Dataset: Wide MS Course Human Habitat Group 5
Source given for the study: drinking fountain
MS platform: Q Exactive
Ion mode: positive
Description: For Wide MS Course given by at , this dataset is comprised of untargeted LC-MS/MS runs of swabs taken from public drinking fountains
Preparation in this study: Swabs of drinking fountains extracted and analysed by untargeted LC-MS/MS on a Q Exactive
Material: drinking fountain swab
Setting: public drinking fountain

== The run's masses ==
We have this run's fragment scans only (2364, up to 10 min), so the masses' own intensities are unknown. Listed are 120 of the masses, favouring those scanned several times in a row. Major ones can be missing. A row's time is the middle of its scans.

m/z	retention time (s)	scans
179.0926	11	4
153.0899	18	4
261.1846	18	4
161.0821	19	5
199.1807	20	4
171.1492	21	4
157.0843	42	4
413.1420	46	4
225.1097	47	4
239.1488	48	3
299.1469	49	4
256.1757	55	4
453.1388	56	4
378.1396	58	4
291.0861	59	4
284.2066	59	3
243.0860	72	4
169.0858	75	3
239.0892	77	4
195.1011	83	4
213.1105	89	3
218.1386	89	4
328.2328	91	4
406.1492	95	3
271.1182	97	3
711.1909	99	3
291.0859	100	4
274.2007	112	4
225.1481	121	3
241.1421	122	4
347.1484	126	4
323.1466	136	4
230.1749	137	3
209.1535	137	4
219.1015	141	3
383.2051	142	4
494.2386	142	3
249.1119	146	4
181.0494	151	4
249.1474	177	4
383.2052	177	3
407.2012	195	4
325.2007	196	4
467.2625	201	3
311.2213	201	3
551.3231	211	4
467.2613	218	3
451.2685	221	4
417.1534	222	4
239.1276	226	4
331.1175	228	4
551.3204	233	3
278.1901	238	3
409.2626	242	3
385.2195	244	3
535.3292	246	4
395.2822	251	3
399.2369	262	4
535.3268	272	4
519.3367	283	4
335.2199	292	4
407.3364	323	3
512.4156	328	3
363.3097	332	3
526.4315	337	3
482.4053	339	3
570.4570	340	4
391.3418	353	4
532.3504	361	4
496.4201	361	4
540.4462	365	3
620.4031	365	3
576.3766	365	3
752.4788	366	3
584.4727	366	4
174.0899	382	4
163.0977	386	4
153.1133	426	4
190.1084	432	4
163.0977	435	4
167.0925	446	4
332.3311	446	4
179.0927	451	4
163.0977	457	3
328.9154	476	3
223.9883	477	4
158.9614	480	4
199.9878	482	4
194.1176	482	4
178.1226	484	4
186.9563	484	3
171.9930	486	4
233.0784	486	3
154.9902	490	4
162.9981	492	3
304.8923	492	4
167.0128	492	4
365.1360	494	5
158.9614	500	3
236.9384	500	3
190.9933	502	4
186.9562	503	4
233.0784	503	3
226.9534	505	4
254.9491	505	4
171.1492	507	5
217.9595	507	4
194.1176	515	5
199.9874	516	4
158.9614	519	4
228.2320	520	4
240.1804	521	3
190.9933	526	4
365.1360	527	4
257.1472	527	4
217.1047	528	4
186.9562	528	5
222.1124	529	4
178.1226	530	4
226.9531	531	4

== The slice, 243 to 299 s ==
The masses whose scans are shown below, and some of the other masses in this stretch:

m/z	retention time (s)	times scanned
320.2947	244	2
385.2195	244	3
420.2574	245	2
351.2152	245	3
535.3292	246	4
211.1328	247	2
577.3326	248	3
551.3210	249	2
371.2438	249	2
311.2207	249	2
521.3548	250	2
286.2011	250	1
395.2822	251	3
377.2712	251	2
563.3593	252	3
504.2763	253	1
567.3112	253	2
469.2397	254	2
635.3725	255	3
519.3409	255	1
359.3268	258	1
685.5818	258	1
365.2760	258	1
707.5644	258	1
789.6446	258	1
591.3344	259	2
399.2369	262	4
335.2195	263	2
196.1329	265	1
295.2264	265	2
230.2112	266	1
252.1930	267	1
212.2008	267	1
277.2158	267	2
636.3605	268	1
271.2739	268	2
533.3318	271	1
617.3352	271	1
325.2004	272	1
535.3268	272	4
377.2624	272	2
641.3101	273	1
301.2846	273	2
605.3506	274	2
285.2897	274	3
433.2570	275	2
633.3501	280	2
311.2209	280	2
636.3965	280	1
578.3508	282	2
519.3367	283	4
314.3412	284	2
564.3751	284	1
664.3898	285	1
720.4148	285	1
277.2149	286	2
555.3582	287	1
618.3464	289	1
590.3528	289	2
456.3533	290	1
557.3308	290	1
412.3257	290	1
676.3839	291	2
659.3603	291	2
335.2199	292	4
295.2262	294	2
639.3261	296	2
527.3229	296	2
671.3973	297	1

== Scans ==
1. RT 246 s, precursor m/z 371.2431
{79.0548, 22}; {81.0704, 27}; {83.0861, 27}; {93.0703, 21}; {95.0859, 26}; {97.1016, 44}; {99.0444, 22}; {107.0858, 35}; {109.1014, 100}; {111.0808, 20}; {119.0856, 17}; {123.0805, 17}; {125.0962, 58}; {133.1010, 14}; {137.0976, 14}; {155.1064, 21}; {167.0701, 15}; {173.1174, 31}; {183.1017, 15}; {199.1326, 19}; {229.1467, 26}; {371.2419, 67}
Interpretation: Formula only (level 4): C20H34O6, [M+H]+.
Assigned peaks:
- 79.0548 = C6H7+
- 81.0704 = C6H9+
- 83.0861 = C6H11+
- 93.0703 = C7H9+
- 95.0859 = C7H11+
- 97.1016 = C7H13+
- 99.0444 = C5H7O2+
- 107.0858 = C8H11+
- 109.1014 = C8H13+
- 111.0808 = C7H11O+
- 119.0856 = C9H11+
- 133.1010 = C10H13+
- 155.1064 = C9H15O2+
- 167.0701 = C9H11O3+
- 173.1174 = C9H17O3+
- 183.1017 = C10H15O3+
- 199.1326 = C11H19O3+
- 371.2419 = C20H35O6+ (precursor)

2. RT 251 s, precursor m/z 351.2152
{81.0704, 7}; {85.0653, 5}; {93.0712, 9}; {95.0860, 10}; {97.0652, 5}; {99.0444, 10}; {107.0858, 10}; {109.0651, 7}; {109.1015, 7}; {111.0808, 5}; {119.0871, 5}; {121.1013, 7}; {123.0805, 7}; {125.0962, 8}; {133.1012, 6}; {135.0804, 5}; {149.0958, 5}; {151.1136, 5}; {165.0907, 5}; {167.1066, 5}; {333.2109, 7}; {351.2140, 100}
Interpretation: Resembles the [M+H-H2O]+ spectrum of FA 18:3;O2 (m/z 293.2111); the precursor differs by +C2H2O2. Ion formula C20H31O5+. Treat the relationship as a lead only.
Assigned peaks:
- 81.0704 = C6H9+
- 85.0653 = C5H9O+
- 95.0860 = C7H11+
- 97.0652 = C6H9O+
- 107.0858 = C8H11+
- 109.0651 = C7H9O+
- 109.1015 = C8H13+
- 111.0808 = C7H11O+
- 121.1013 = C9H13+
- 133.1012 = C10H13+
- 135.0804 = C9H11O+
- 149.0958 = C10H13O+
- 165.0907 = C10H13O2+
- 167.1066 = C10H15O2+
- 351.2140 = C20H31O5+ (precursor)

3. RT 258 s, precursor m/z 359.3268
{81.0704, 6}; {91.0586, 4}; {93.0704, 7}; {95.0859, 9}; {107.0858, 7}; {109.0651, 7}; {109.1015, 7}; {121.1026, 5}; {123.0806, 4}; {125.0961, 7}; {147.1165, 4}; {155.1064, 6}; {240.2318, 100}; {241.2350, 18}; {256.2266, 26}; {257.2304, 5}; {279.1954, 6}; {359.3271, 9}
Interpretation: Tentatively CCCCCCCCCCCC(=O)NCCC[N+](C)(C)CC(O)CO or a related isomer (C20H43N2O3, [M]+). (p = 0.67).
Assigned peaks:
- 81.0704 = C6H9+
- 93.0704 = C7H9+
- 95.0859 = C7H11+
- 107.0858 = C8H11+
- 109.0651 = C7H9O+
- 109.1015 = C8H13+
- 147.1165 = C11H15+
- 155.1064 = C9H15O2+
- 240.2318 = C15H30NO+
- 256.2266 = C15H30NO2+
- 359.3271 = C20H43N2O3+ (precursor)

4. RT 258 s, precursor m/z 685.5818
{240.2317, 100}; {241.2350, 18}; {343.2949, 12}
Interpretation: The ion is C38H77N4O6+. (p = 0.97).
Assigned peaks:
- 240.2317 = C15H30NO+
- 343.2949 = C19H39N2O3+

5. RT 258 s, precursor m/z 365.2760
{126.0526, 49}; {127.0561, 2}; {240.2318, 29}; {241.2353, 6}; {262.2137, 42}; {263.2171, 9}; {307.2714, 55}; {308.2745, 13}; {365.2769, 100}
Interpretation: [M+Na]+ of C19H38N2O3: Lauramidopropyl betaine, CCCCCCCCCCCC(=O)NCCC[N+](C)(C)CC(=O)[O-], or an isomer much like it. (p = 0.93). Likely class: Carboxylic acids and derivatives.
Assigned peaks:
- 126.0526 = C4H9NNaO2+
- 240.2318 = C15H30NO+
- 262.2137 = C15H29NNaO+
- 307.2714 = C17H36N2NaO+ loss of C2H2O2
- 365.2769 = C19H38N2NaO3+ (precursor)

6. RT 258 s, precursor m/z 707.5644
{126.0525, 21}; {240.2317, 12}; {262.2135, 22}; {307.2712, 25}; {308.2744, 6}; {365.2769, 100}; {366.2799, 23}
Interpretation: Comes out with scan 5, and together they fit one molecule, C19H38N2O3, as [M+Na]+ there and [2M+Na]+ here. The ion is then C38H76N4NaO6+.
Assigned peaks:
- 126.0525 = C4H9NNaO2+
- 240.2317 = C15H30NO+

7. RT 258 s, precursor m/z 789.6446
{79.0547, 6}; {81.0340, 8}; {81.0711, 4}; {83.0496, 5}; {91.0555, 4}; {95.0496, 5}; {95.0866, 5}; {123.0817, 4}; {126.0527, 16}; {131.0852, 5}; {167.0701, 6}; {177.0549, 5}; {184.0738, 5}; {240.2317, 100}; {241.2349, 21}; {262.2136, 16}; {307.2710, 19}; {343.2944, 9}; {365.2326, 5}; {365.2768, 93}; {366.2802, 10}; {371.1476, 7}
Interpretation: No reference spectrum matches. Formula: undetermined. By mass alone: 131.0852 C10H11+, 83.0496 C5H7O+, 81.0340 C5H5O+, 79.0547 C6H7+.

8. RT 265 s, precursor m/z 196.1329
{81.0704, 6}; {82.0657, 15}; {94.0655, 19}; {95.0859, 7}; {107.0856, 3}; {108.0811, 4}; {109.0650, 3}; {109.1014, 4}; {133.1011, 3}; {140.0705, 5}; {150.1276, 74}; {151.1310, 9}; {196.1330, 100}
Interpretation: The ion is C11H18NO2+. (p = 1.00).
Assigned peaks:
- 81.0704 = C6H9+
- 82.0657 = C5H8N+
- 94.0655 = C6H8N+
- 95.0859 = C7H11+
- 107.0856 = C8H11+ loss of C3H7NO2
- 108.0811 = C7H10N+ loss of C4H8O2
- 109.0650 = C7H9O+ loss of C4H9NO
- 109.1014 = C8H13+ loss of C3H5NO2
- 133.1011 = C10H13+ loss of CH5NO2
- 140.0705 = C7H10NO2+ loss of C4H8
- 150.1276 = C10H16N+ loss of CH2O2
- 196.1330 = C11H18NO2+ (precursor)

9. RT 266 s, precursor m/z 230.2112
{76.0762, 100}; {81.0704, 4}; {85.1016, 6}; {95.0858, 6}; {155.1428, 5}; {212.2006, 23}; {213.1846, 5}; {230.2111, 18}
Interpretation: [M+H]+ of C13H27NO2; best candidate, uncertain: N-(2-hydroxypropyl)decanamide, CCCCCCCCCC(=O)NCC(C)O. (p = 0.52). Likely class: Fatty Acyls.
Ranked candidates for C13H27NO2 [M+H]+:
- N-(2-hydroxypropyl)decanamide, CCCCCCCCCC(=O)NCC(C)O 52%
- something else 48%
Assigned peaks:
- 76.0762 = C3H10NO+
- 81.0704 = C6H9+
- 85.1016 = C6H13+
- 95.0858 = C7H11+
- 155.1428 = C10H19O+ loss of C3H9NO
- 212.2006 = C13H26NO+ loss of H2O
- 213.1846 = C13H25O2+ loss of NH3
- 230.2111 = C13H28NO2+ (precursor)

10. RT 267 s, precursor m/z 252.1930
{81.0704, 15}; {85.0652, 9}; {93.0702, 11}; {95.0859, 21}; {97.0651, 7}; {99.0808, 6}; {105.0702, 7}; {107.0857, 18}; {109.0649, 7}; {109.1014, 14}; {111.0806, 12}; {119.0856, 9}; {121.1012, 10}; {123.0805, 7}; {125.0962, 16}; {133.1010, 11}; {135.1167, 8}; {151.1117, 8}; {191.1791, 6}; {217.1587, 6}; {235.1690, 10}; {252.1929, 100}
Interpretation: Appears at about the same time as scan 9, and together they fit one molecule, C13H27NO2, as [M+H]+ there and [M+Na]+ here. That would make the ion C13H27NNaO2+.
Assigned peaks:
- 81.0704 = C6H9+
- 85.0652 = C5H9O+
- 93.0702 = C7H9+
- 95.0859 = C7H11+
- 97.0651 = C6H9O+
- 99.0808 = C6H11O+
- 105.0702 = C8H9+
- 107.0857 = C8H11+
- 109.0649 = C7H9O+
- 109.1014 = C8H13+
- 111.0806 = C7H11O+
- 119.0856 = C9H11+
- 121.1012 = C9H13+
- 133.1010 = C10H13+
- 135.1167 = C10H15+
- 151.1117 = C10H15O+
- 252.1929 = C13H27NNaO2+ (precursor)

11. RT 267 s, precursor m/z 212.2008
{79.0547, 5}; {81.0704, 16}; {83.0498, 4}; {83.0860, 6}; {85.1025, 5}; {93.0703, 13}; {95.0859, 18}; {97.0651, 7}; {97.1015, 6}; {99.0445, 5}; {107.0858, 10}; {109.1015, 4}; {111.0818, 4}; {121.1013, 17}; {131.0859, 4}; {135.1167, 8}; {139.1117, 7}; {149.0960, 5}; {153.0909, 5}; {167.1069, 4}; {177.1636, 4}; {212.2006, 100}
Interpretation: The ion is C13H26NO+. (p = 0.99).
Assigned peaks:
- 79.0547 = C6H7+
- 81.0704 = C6H9+
- 83.0498 = C5H7O+
- 83.0860 = C6H11+
- 93.0703 = C7H9+
- 95.0859 = C7H11+
- 97.0651 = C6H9O+
- 97.1015 = C7H13+
- 107.0858 = C8H11+
- 109.1015 = C8H13+
- 135.1167 = C10H15+
- 139.1117 = C9H15O+ loss of C4H11N
- 177.1636 = C13H21+ loss of H2O + NH3
- 212.2006 = C13H26NO+ (precursor)

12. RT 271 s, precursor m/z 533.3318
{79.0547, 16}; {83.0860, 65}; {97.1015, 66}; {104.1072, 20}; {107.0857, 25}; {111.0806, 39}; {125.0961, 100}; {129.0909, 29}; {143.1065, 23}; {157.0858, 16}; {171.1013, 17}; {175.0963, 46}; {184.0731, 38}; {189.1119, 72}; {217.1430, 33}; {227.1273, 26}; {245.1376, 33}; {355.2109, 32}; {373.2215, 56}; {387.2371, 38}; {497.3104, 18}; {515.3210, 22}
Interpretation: Formula only (level 4): C27H48O10, [M+H]+.
Assigned peaks:
- 79.0547 = C6H7+
- 83.0860 = C6H11+
- 97.1015 = C7H13+
- 107.0857 = C8H11+
- 111.0806 = C7H11O+
- 129.0909 = C7H13O2+
- 143.1065 = C8H15O2+
- 157.0858 = C8H13O3+
- 171.1013 = C9H15O3+
- 175.0963 = C8H15O4+
- 189.1119 = C9H17O4+
- 217.1430 = C11H21O4+
- 227.1273 = C12H19O4+
- 245.1376 = C12H21O5+
- 355.2109 = C19H31O6+
- 373.2215 = C19H33O7+
- 387.2371 = C20H35O7+
- 497.3104 = C27H45O8+ loss of 2 H2O
- 515.3210 = C27H47O9+ loss of H2O

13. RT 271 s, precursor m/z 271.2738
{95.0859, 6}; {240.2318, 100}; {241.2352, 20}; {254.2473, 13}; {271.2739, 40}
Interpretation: Likely formula C16H34N2O ([M+H]+, ion C16H35N2O+). (p = 0.98).
Ranked candidates for C16H34N2O [M+H]+:
- N-[3-(methylamino)propyl]dodecanamide, CCCCCCCCCCCC(=O)NCCCNC 25%
- something else 75%
Assigned peaks:
- 95.0859 = C7H11+
- 240.2318 = C15H30NO+ loss of CH5N
- 254.2473 = C16H32NO+ loss of NH3
- 271.2739 = C16H35N2O+ (precursor)

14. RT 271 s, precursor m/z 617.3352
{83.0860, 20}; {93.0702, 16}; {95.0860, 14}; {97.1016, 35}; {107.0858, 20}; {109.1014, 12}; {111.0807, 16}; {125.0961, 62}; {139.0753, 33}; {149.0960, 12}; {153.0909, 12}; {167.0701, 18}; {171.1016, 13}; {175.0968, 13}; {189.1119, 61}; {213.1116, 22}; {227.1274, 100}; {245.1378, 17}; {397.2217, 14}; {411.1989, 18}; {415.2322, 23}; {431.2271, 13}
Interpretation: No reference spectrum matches. Candidate ion formulas, none certain: C31H53O10S+, score 0.11. By mass alone: 171.1016 C9H15O3+, 149.0960 C10H13O+, 111.0807 C7H11O+, 109.1014 C8H13+, 107.0858 C8H11+, 97.1016 C7H13+, 95.0860 C7H11+, 93.0702 C7H9+, 83.0860 C6H11+.

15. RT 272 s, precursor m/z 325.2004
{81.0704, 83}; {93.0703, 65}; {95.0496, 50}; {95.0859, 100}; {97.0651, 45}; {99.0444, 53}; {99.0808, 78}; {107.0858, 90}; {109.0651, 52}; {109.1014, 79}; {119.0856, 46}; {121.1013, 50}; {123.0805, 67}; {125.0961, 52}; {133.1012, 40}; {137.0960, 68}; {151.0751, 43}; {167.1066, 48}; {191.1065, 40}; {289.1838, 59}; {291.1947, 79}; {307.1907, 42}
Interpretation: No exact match. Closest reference: FA 18:3;O2 ([M+H-H2O]+ 293.2111), shifted by +31.9898 (+O2). Ion formula C18H29O5+. The scaffold is a hypothesis.
Assigned peaks:
- 81.0704 = C6H9+
- 93.0703 = C7H9+
- 95.0496 = C6H7O+
- 95.0859 = C7H11+
- 97.0651 = C6H9O+
- 99.0444 = C5H7O2+
- 107.0858 = C8H11+
- 109.0651 = C7H9O+
- 109.1014 = C8H13+
- 119.0856 = C9H11+
- 121.1013 = C9H13+
- 133.1012 = C10H13+
- 137.0960 = C9H13O+
- 151.0751 = C9H11O2+
- 167.1066 = C10H15O2+
- 191.1065 = C12H15O2+
- 307.1907 = C18H27O4+ loss of H2O

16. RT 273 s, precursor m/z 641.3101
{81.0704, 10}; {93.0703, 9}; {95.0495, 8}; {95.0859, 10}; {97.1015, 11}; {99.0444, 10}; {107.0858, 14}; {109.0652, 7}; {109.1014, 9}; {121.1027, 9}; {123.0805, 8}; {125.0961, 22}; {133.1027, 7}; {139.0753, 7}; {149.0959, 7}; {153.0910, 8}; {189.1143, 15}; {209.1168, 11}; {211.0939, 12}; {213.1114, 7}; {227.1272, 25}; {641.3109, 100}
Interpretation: Level 4: C33H37FN10O3 | [M+H]+.
Assigned peaks:
- 81.0704 = C6H9+
- 95.0859 = C7H11+
- 97.1015 = C7H13+
- 99.0444 = C5H7O2+
- 109.1014 = C8H13+
- 121.1027 = C6H14FO+
- 133.1027 = C7H14FO+
- 139.0753 = C8H11O2+
- 149.0959 = C10H13O+
- 153.0910 = C9H13O2+
- 209.1168 = C12H17O3+
- 641.3109 = C33H38FN10O3+ (precursor)

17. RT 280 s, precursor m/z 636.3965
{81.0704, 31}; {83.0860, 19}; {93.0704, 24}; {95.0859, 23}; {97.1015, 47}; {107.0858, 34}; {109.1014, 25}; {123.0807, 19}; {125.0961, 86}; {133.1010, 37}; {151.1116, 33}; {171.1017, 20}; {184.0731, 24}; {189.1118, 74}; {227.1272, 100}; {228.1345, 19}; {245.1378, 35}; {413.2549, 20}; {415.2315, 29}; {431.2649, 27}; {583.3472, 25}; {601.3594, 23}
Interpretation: Ion formula probably C31H58NO12+.
Assigned peaks:
- 81.0704 = C6H9+
- 83.0860 = C6H11+
- 93.0704 = C7H9+
- 95.0859 = C7H11+
- 97.1015 = C7H13+
- 107.0858 = C8H11+
- 109.1014 = C8H13+
- 133.1010 = C10H13+
- 151.1116 = C10H15O+
- 171.1017 = C9H15O3+
- 189.1118 = C9H17O4+
- 227.1272 = C12H19O4+
- 245.1378 = C12H21O5+
- 413.2549 = C22H37O7+
- 415.2315 = C21H35O8+
- 431.2649 = C22H39O8+
- 583.3472 = C31H51O10+ loss of 2 H2O + NH3
- 601.3594 = C31H53O11+ loss of H2O + NH3

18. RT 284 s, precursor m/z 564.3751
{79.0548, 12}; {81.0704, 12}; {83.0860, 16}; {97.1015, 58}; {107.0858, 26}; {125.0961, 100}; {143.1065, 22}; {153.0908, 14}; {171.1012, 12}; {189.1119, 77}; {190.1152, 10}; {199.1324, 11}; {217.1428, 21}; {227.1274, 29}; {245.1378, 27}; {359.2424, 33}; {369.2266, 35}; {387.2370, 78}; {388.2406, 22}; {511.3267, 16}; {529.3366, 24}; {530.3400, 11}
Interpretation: Likely formula C28H50O10 ([M+NH4]+, ion C28H54NO10+). (p = 0.96).
Assigned peaks:
- 79.0548 = C6H7+
- 81.0704 = C6H9+
- 83.0860 = C6H11+
- 97.1015 = C7H13+
- 107.0858 = C8H11+
- 143.1065 = C8H15O2+
- 153.0908 = C9H13O2+
- 171.1012 = C9H15O3+
- 189.1119 = C9H17O4+
- 199.1324 = C11H19O3+
- 217.1428 = C11H21O4+
- 227.1274 = C12H19O4+
- 245.1378 = C12H21O5+
- 359.2424 = C19H35O6+
- 387.2370 = C20H35O7+
- 511.3267 = C28H47O8+ loss of 2 H2O + NH3
- 529.3366 = C28H49O9+ loss of H2O + NH3

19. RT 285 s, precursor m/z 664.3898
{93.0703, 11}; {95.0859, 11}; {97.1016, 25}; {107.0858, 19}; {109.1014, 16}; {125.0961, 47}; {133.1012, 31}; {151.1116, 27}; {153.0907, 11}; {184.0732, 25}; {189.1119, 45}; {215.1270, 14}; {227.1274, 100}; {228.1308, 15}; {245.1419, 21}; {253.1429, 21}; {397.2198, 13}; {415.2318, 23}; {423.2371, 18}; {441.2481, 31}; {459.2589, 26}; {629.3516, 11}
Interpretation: The ion is C32H58NO13+. (p = 0.99).
Assigned peaks:
- 93.0703 = C7H9+
- 95.0859 = C7H11+
- 97.1016 = C7H13+
- 107.0858 = C8H11+
- 109.1014 = C8H13+
- 133.1012 = C10H13+
- 151.1116 = C10H15O+
- 153.0907 = C9H13O2+
- 189.1119 = C9H17O4+
- 215.1270 = C11H19O4+
- 227.1274 = C12H19O4+
- 245.1419 = C15H19NO2+•
- 253.1429 = C14H21O4+
- 415.2318 = C21H35O8+
- 441.2481 = C23H37O8+
- 459.2589 = C23H39O9+
- 629.3516 = C32H53O12+ loss of H2O + NH3

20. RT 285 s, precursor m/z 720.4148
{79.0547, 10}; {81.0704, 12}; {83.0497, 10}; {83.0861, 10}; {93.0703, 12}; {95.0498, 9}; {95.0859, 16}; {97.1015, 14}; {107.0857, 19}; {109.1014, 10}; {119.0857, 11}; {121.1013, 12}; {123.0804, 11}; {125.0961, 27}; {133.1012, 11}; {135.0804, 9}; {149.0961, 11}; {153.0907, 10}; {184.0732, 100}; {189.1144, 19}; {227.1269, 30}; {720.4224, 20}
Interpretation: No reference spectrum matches. Formula: undetermined. By mass alone: 149.0961 C10H13O+, 135.0804 C9H11O+, 133.1012 C10H13+, 121.1013 C9H13+, 119.0857 C9H11+, 109.1014 C8H13+, 107.0857 C8H11+, 97.1015 C7H13+, 95.0859 C7H11+, 95.0498 C6H7O+, 93.0703 C7H9+, 83.0861 C6H11+, 83.0497 C5H7O+, 81.0704 C6H9+, 79.0547 C6H7+.

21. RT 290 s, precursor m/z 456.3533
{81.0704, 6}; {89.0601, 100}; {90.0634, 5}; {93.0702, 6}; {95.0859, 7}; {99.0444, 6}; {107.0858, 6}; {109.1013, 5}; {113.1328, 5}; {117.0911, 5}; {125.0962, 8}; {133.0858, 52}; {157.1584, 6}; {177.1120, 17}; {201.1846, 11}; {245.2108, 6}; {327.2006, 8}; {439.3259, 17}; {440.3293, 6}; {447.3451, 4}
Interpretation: Likely formula C22H46O8 ([M+NH4]+, ion C22H50NO8+). (p = 0.98). Likely class: Organooxygen compounds.
Ranked candidates for C22H46O8 [M+NH4]+:
- CCCCCCCCOCCOCCOCCOCCOCCOCCOCCO 50%
- CCCCC(CC)COCCOCCOCCOCCOCCOCCOCCO 7%
- something else 43%
Assigned peaks:
- 81.0704 = C6H9+
- 89.0601 = C4H9O2+
- 93.0702 = C7H9+
- 95.0859 = C7H11+
- 99.0444 = C5H7O2+
- 107.0858 = C8H11+
- 109.1013 = C8H13+
- 113.1328 = C8H17+
- 117.0911 = C6H13O2+
- 133.0858 = C6H13O3+
- 157.1584 = C10H21O+
- 177.1120 = C8H17O4+
- 201.1846 = C12H25O2+
- 245.2108 = C14H29O3+
- 327.2006 = C14H31O8+
- 439.3259 = C22H47O8+ loss of NH3

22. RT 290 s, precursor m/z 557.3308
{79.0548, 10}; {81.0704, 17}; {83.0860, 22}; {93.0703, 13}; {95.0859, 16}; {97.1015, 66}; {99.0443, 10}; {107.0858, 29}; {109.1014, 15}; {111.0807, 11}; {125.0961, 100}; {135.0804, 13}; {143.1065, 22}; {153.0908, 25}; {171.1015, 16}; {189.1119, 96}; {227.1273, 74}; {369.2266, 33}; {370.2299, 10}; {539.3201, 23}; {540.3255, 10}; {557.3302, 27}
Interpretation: The ion is C29H49O10+. This ion alone may not settle the call. (p = 0.93).
Assigned peaks:
- 79.0548 = C6H7+
- 81.0704 = C6H9+
- 83.0860 = C6H11+
- 93.0703 = C7H9+
- 95.0859 = C7H11+
- 97.1015 = C7H13+
- 99.0443 = C5H7O2+
- 107.0858 = C8H11+
- 109.1014 = C8H13+
- 111.0807 = C7H11O+
- 135.0804 = C9H11O+
- 143.1065 = C8H15O2+
- 153.0908 = C9H13O2+
- 171.1015 = C9H15O3+
- 189.1119 = C9H17O4+
- 227.1273 = C12H19O4+
- 369.2266 = C20H33O6+
- 539.3201 = C29H47O9+ loss of H2O
- 557.3302 = C29H49O10+ (precursor)

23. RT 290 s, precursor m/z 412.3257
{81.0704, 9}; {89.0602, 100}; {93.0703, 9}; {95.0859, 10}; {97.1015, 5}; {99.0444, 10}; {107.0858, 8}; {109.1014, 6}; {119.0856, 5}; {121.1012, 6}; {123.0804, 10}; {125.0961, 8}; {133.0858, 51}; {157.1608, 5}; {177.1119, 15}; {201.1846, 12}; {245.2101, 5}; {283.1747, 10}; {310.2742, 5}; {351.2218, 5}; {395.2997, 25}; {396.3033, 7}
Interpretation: Likely formula C20H42O7 ([M+NH4]+, ion C20H46NO7+). (p = 0.96). Likely class: Organooxygen compounds.
Ranked candidates for C20H42O7 [M+NH4]+:
- CCCCCCCCOCCOCCOCCOCCOCCOCCO 38%
- CCCCC(CC)COCCOCCOCCOCCOCCOCCO 4%
- something else 58%
Assigned peaks:
- 81.0704 = C6H9+
- 89.0602 = C4H9O2+
- 93.0703 = C7H9+
- 95.0859 = C7H11+
- 97.1015 = C7H13+
- 99.0444 = C5H7O2+
- 107.0858 = C8H11+
- 109.1014 = C8H13+
- 119.0856 = C9H11+
- 121.1012 = C9H13+
- 133.0858 = C6H13O3+
- 177.1119 = C8H17O4+
- 201.1846 = C12H25O2+
- 283.1747 = C12H27O7+
- 310.2742 = C19H36NO2+
- 395.2997 = C20H43O7+ loss of NH3

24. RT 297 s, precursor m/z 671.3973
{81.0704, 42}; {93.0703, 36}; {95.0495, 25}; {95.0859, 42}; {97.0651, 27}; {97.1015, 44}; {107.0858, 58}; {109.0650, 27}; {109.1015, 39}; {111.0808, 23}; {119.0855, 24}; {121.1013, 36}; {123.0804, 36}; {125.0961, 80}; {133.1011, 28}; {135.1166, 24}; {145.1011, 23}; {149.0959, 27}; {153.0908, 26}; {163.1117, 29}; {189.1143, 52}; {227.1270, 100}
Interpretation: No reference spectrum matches. Candidate ion formulas, none certain: C35H59O12+, score 0.16. By mass alone: 163.1117 C11H15O+, 149.0959 C10H13O+, 145.1011 C11H13+, 135.1166 C10H15+, 133.1011 C10H13+, 121.1013 C9H13+, 119.0855 C9H11+, 111.0808 C7H11O+, 109.1015 C8H13+, 109.0650 C7H9O+, 107.0858 C8H11+, 97.1015 C7H13+, 97.0651 C6H9O+, 95.0859 C7H11+, 95.0495 C6H7O+, 93.0703 C7H9+, 81.0704 C6H9+.

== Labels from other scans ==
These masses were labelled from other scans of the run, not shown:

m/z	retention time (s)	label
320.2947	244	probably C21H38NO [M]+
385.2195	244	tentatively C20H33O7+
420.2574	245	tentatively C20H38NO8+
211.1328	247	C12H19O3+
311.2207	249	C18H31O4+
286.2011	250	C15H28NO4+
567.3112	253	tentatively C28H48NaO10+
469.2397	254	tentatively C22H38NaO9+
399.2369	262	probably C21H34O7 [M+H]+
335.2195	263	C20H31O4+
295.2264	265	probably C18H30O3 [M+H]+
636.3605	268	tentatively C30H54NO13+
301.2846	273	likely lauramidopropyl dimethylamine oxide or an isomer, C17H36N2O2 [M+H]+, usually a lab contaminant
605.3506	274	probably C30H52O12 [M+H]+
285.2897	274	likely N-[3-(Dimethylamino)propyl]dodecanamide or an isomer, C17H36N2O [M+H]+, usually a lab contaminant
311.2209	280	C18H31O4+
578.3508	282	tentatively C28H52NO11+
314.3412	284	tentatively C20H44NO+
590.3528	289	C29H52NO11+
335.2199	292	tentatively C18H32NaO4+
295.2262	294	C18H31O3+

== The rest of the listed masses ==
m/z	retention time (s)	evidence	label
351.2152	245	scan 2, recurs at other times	C20H31O5+ (perhaps background, or a peak's tail)
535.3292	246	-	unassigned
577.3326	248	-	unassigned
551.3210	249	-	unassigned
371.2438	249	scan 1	probably C20H34O6 [M+H]+
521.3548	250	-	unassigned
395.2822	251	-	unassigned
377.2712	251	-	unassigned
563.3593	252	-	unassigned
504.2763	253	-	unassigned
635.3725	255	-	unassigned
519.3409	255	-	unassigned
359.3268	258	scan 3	tentatively CCCCCCCCCCCC(=O)NCCC[N+](C)(C)CC(O)CO or an isomer, C20H43N2O3 [M]+, usually a lab contaminant
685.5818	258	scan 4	C38H77N4O6+
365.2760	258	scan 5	Lauramidopropyl betaine or an isomer, C19H38N2O3 [M+Na]+, usually a lab contaminant
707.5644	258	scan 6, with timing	probably [2M+Na]+ of the molecule that gives 365.2760 (Lauramidopropyl betaine or an isomer), usually a lab contaminant
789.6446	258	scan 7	unassigned
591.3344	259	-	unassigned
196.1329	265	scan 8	C11H18NO2+
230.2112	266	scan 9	tentatively N-(2-hydroxypropyl)decanamide, C13H27NO2 [M+H]+
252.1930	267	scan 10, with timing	probably [M+Na]+ of the molecule that gives 230.2112 (tentatively N-(2-hydroxypropyl)decanamide)
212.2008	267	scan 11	C13H26NO+
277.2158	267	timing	probably [M+H-H2O]+ of the molecule that gives 295.2264 (C18H30O3)
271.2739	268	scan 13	probably C16H34N2O [M+H]+
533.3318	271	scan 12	probably C27H48O10 [M+H]+
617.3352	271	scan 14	unassigned
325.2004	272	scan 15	C18H29O5+
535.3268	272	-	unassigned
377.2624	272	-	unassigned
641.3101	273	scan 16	probably C33H37FN10O3 [M+H]+
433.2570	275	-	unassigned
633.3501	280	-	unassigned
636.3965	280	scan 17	tentatively C31H58NO12+
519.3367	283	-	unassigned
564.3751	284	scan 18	probably C28H50O10 [M+NH4]+
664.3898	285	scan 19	C32H58NO13+
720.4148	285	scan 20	unassigned
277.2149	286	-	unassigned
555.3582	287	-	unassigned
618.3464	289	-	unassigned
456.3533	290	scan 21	probably C22H46O8 [M+NH4]+
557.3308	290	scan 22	probably C29H49O10+
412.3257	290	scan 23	probably C20H42O7 [M+NH4]+
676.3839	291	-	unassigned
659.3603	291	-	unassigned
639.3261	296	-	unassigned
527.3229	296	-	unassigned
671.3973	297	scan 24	unassigned

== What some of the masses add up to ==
- At 258 s, 2 masses probably come from one molecule, Lauramidopropyl betaine or an isomer (C19H38N2O3), usually a lab contaminant: 365.2760 [M+Na]+ and 707.5644 [2M+Na]+.
- At 265 s, 2 masses probably come from one molecule, C18H30O3: 295.2264 [M+H]+ and 277.2158 [M+H-H2O]+.
- At 266 s, 2 masses probably come from one molecule, tentatively N-(2-hydroxypropyl)decanamide (C13H27NO2): 230.2112 [M+H]+ and 252.1930 [M+Na]+.